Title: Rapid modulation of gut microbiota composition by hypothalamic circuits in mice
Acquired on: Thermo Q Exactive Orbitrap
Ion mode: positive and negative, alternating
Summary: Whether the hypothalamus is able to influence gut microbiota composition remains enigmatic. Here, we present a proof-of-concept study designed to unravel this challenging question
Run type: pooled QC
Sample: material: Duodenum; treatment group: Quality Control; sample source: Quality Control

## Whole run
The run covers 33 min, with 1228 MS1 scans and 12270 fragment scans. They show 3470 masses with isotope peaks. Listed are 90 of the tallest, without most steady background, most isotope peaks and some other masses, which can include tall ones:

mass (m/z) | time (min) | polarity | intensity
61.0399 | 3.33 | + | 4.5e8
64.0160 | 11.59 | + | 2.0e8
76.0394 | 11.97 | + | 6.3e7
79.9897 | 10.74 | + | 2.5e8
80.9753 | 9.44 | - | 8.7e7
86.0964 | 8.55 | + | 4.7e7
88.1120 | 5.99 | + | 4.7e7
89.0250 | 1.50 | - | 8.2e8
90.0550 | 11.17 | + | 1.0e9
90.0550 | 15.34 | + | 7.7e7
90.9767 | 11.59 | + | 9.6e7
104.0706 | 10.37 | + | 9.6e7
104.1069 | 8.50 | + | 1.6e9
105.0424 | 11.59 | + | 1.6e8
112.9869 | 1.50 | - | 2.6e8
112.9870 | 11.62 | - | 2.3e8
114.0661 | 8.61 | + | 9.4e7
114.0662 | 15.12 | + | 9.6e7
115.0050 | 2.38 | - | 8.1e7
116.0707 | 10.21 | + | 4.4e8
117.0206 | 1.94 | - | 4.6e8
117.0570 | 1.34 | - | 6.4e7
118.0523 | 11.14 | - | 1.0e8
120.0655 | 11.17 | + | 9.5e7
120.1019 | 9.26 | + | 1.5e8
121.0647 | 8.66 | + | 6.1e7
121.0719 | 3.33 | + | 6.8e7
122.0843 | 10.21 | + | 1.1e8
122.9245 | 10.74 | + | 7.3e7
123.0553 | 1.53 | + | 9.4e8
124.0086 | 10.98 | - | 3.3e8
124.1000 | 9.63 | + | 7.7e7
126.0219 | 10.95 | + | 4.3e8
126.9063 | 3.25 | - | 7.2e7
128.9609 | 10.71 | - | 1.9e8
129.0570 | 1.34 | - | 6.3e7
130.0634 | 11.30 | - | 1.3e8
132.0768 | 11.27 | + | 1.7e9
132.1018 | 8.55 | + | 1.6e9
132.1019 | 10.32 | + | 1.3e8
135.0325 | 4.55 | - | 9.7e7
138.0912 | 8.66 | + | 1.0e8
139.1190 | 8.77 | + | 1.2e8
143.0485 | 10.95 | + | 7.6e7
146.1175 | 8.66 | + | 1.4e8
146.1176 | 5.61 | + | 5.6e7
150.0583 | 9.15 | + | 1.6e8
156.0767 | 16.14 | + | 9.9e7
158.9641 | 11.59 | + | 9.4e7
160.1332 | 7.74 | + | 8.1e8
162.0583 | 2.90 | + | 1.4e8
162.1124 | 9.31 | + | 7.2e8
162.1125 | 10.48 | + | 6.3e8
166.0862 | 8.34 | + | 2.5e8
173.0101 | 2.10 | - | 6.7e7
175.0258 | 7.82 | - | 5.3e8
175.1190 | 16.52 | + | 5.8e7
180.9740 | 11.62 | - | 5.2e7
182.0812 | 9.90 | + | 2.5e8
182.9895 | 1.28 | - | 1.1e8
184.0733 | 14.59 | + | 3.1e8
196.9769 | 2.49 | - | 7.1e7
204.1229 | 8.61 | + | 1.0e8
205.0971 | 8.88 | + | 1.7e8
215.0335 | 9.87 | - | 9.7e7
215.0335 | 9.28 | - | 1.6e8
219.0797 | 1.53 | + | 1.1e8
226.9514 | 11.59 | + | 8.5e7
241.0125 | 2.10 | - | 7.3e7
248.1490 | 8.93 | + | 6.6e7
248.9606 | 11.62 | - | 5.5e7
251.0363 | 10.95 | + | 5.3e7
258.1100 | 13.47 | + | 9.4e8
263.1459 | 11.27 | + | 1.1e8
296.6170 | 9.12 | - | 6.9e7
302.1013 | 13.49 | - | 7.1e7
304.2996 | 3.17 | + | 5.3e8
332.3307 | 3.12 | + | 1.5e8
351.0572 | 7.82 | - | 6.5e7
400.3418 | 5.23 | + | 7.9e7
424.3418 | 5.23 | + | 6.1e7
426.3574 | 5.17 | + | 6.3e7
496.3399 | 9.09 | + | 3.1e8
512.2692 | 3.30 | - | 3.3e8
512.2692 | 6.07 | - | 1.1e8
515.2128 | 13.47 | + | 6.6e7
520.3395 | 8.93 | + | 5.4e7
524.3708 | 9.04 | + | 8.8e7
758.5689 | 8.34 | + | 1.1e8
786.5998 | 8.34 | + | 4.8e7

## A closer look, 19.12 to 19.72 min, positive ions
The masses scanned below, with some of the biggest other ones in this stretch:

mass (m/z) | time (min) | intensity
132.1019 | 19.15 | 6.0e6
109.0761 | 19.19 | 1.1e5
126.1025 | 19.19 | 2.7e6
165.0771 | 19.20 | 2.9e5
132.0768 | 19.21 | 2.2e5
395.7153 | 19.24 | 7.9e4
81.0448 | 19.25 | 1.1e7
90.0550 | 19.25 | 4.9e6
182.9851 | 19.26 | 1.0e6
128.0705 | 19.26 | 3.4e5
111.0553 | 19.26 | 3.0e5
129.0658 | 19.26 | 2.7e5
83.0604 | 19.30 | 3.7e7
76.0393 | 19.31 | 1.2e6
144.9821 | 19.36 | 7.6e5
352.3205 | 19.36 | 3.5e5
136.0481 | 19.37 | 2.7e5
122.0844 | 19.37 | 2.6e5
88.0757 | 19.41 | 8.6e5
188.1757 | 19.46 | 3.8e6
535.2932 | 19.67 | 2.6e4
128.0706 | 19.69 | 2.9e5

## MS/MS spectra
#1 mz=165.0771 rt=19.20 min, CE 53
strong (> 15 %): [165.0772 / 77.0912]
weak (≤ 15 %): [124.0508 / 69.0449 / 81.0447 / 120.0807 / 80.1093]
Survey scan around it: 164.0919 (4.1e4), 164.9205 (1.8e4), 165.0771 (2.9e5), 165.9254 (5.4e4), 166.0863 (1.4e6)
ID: Tentative composition C7H9N4O+.

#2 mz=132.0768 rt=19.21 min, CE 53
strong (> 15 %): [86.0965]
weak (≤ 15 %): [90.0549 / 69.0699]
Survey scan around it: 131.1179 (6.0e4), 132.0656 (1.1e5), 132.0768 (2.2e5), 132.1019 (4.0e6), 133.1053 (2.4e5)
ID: Composition C4H10N3O2+; not identified further. Some main peaks are unassigned, so the spectrum may be mixed. The spectrum may be mixed.

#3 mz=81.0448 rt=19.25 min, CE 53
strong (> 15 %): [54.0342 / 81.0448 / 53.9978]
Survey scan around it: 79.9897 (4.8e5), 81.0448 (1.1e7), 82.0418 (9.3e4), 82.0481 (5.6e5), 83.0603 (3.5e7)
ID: C4H5N2+; most likely C4H4N2 as [M+H]+. No structure assigned. (p = 0.88).
Assigned peaks:
  81.0448 = C4H5N2+ (precursor)
  54.0342 = C3H4N+ (loss of HCN)
Structure candidates for C4H4N2 [M+H]+, most likely first:
  Pyrimidine, c1cncnc1, p=0.15
  Pyridazine, c1ccnnc1, p=0.07
  Pyrazine, c1cnccn1, p=0.07
  other, p=0.71

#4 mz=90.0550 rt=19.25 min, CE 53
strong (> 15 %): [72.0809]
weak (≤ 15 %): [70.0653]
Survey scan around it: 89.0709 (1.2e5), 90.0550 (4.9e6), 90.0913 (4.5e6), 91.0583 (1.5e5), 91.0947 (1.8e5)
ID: Composition C3H8NO2+; not identified further. May be an in-source fragment. Some main peaks are unassigned, so the spectrum may be mixed.

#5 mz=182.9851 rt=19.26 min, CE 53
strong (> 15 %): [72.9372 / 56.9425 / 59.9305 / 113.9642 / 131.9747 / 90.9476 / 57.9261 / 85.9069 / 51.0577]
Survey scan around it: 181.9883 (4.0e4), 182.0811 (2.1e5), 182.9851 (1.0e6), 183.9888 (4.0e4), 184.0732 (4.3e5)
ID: Reads as inorganic or metal-containing ion. (p = 0.80)

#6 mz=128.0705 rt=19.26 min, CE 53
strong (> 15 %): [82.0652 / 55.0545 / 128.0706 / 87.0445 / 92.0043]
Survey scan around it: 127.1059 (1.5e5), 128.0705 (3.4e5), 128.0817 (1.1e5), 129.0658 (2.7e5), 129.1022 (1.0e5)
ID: C6H10NO2+; most likely C6H9NO2 as [M+H]+. No structure assigned. (p = 0.71).
Assigned peaks:
  128.0706 = C6H10NO2+ (precursor)
  87.0445 = C4H7O2+ (loss of C2H3N)
  82.0652 = C5H8N+ (loss of CH2O2)
  55.0545 = C4H7+ (loss of C2H3NO2)
Structure candidates for C6H9NO2 [M+H]+, most likely first:
  4-Methylene-proline, C=C1CNC(C(=O)O)C1, p=0.13
  2,3,4,5-tetrahydropyridine-2-carboxylic acid, O=C(O)C1CCCC=N1, p=0.09
  Baikiain, O=C(O)C1CC=CCN1, p=0.04
  other, p=0.74

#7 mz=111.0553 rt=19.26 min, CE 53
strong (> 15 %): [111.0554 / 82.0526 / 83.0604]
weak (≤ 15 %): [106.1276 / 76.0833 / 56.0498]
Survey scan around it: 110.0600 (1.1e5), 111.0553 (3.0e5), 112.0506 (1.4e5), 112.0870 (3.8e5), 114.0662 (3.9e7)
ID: C5H7N2O+; most likely C5H6N2O as [M+H]+. No structure assigned. (p = 0.77).
Assigned peaks:
  111.0554 = C5H7N2O+ (precursor)
  83.0604 = C4H7N2+ (loss of CO)
  56.0498 = C3H6N+ (loss of C2HNO)
Structure candidates for C5H6N2O [M+H]+, most likely first:
  Imidazole-4-acetaldehyde, O=CCc1c[nH]cn1, p=0.42
  other, p=0.58

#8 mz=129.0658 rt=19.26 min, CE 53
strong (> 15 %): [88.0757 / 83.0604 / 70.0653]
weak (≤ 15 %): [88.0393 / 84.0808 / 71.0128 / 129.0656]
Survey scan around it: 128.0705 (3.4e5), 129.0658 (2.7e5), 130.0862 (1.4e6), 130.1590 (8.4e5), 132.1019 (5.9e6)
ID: C5H9N2O2+; most likely C5H8N2O2 as [M+H]+. No structure assigned. Some main peaks are unassigned, so the spectrum may be mixed.

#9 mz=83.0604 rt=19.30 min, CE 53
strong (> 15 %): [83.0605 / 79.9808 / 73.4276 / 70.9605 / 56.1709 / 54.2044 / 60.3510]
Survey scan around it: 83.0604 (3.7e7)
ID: Composition C4H7N2+; not identified further. This scan alone may not settle the call. Some main peaks are unassigned, so the spectrum may be mixed.

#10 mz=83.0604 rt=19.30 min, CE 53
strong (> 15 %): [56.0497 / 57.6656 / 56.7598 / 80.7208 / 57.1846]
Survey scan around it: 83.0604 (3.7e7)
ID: C4H7N2+; most likely C4H6N2 as [M+H]+. No structure assigned. This scan alone may not settle the call. (p = 0.75).
Assigned peaks:
  56.0497 = C3H6N+ (loss of HCN)
Structure candidates for C4H6N2 [M+H]+, most likely first:
  Fomepizole, Cc1cn[nH]c1, p=0.19
  1-Methylimidazole, Cn1ccnc1, p=0.05
  other, p=0.76

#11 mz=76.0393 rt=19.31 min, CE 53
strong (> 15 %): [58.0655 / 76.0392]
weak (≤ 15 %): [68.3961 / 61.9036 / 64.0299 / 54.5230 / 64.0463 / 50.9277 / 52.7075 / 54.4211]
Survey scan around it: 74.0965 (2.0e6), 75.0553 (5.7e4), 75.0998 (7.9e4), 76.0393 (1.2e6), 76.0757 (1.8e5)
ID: Tentative composition C2H6NO2+. Some main peaks are unassigned, so the spectrum may be mixed.

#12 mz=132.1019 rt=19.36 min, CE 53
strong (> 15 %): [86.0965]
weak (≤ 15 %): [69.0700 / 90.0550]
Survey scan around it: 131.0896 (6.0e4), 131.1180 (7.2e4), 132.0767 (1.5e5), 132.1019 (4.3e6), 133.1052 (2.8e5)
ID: [M+H]+ of C6H13NO2; a weak lead is Leucine, CC(C)CC(N)C(=O)O or something close to it. (p = 0.55).
Assigned peaks:
  90.0550 = C3H8NO2+ (loss of C3H6)
  86.0965 = C5H12N+ (loss of CH2O2)
  69.0700 = C5H9+ (loss of CH5NO2)

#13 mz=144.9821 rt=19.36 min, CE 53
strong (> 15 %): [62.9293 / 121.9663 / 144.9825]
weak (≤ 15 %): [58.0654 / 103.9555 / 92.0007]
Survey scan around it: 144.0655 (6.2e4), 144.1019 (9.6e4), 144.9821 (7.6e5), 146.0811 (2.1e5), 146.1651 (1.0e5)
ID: Reads as inorganic or metal-containing ion. (p = 0.80)

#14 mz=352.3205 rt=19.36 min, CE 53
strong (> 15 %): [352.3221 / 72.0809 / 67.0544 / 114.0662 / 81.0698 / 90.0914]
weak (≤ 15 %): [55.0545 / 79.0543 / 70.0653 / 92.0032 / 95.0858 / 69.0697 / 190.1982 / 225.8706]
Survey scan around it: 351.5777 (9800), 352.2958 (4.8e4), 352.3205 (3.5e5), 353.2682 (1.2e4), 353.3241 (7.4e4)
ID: [M+H]+ of C22H41NO2; a weak lead is 2-(dimethylamino)ethyl (9Z,12Z)-octadeca-9,12-dienoate, CCCCCC=CCC=CCCCCCCCC(=O)OCCN(C)C or something close to it. (p = 0.56).
Assigned peaks:
  352.3221 = C22H42NO2+ (precursor)
  95.0858 = C7H11+
  90.0914 = C4H12NO+
  81.0698 = C6H9+
  79.0543 = C6H7+
  72.0809 = C4H10N+
  70.0653 = C4H8N+
  69.0697 = C5H9+
  67.0544 = C5H7+
  55.0545 = C4H7+

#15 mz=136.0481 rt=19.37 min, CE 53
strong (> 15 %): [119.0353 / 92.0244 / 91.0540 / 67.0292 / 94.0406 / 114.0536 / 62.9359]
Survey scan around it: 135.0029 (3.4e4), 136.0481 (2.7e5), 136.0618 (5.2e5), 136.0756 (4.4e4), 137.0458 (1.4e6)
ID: Composition C4H7N3NaO+; not identified further. This ion alone may not settle the call. The spectrum may be mixed.

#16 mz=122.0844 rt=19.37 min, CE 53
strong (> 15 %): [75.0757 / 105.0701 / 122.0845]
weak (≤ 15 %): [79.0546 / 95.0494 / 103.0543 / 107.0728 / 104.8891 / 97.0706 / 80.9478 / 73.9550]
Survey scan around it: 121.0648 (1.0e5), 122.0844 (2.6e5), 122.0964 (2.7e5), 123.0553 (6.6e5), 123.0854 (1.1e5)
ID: Low-mass fragments fit 79.0546 C6H7+. The spectrum may be mixed.

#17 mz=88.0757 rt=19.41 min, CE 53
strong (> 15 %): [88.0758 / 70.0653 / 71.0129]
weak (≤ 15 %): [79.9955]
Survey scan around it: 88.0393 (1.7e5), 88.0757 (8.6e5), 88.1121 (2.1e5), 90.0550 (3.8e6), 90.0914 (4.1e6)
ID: C4H10NO+; most likely C4H9NO as [M+H]+. No structure assigned. (p = 0.81).
Assigned peaks:
  88.0758 = C4H10NO+ (precursor)
  70.0653 = C4H8N+ (loss of H2O)
Structure candidates for C4H9NO [M+H]+, most likely first:
  2-(1-Aziridinyl)ethanol, OCCN1CC1, p=0.26
  3-aminobut-3-en-2-ol, C=C(N)C(C)O, p=0.05
  (1-methylaziridin-2-yl)methanol, CN1CC1CO, p=0.03
  other, p=0.66

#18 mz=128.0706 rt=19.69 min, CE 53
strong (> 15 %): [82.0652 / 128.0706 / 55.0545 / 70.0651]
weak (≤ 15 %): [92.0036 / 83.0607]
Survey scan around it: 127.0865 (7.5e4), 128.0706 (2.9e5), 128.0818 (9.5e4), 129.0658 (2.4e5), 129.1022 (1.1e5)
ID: C6H10NO2+; most likely C6H9NO2 as [M+H]+. No structure assigned. (p = 0.72).
Assigned peaks:
  128.0706 = C6H10NO2+ (precursor)
  82.0652 = C5H8N+ (loss of CH2O2)
  70.0651 = C4H8N+ (loss of C2H2O2)
  55.0545 = C4H7+ (loss of C2H3NO2)
Structure candidates for C6H9NO2 [M+H]+, most likely first:
  2,3,4,5-tetrahydropyridine-2-carboxylic acid, O=C(O)C1CCCC=N1, p=0.07
  4-Methylene-proline, C=C1CNC(C(=O)O)C1, p=0.05
  other, p=0.88

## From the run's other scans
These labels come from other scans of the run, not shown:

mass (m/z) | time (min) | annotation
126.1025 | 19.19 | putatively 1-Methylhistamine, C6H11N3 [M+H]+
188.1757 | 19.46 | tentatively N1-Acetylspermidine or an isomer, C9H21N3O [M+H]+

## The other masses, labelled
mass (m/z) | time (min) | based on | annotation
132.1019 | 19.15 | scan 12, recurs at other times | tentatively Leucine or an isomer, C6H13NO2 [M+H]+ (perhaps background, or a peak's tail)
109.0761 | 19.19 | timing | probably [M+H-NH3]+ of the molecule that gives 126.1025 (putatively 1-Methylhistamine)
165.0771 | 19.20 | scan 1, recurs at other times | tentatively C7H9N4O+ (perhaps background, or a peak's tail)
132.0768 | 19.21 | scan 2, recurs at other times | probably C4H10N3O2+ (the spectrum may be mixed) (perhaps background, or a peak's tail)
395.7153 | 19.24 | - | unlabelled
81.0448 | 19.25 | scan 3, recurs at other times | probably C4H4N2 [M+H]+ (perhaps background, or a peak's tail)
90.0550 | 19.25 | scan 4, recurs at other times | probably C3H8NO2+ (the spectrum may be mixed) (perhaps background, or a peak's tail)
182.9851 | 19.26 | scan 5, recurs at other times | probably an inorganic or metal-containing ion (perhaps background, or a peak's tail)
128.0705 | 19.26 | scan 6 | probably C6H9NO2 [M+H]+
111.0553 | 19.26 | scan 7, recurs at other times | probably C5H6N2O [M+H]+ (perhaps background, or a peak's tail)
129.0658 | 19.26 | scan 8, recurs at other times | probably C5H8N2O2 [M+H]+ (the spectrum may be mixed) (perhaps background, or a peak's tail)
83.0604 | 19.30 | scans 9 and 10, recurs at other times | probably C4H6N2 [M+H]+ (perhaps background, or a peak's tail)
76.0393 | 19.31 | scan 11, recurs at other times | tentatively C2H6NO2+ (the spectrum may be mixed) (perhaps background, or a peak's tail)
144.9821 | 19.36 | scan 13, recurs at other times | probably an inorganic or metal-containing ion (perhaps background, or a peak's tail)
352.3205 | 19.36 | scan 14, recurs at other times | tentatively 2-(dimethylamino)ethyl (9Z,12Z)-octadeca-9,12-dienoate or an isomer, C22H41NO2 [M+H]+ (perhaps background, or a peak's tail)
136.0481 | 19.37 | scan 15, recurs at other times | probably C4H7N3NaO+ (the spectrum may be mixed) (perhaps background, or a peak's tail)
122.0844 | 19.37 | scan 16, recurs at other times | unlabelled (perhaps background, or a peak's tail)
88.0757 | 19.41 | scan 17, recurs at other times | probably C4H9NO [M+H]+ (perhaps background, or a peak's tail)
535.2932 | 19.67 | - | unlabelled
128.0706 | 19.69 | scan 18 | probably C6H9NO2 [M+H]+

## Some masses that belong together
- At 19.19 min, 2 masses probably come from one molecule, putatively 1-Methylhistamine (C6H11N3): 126.1025 [M+H]+ and 109.0761 [M+H-NH3]+.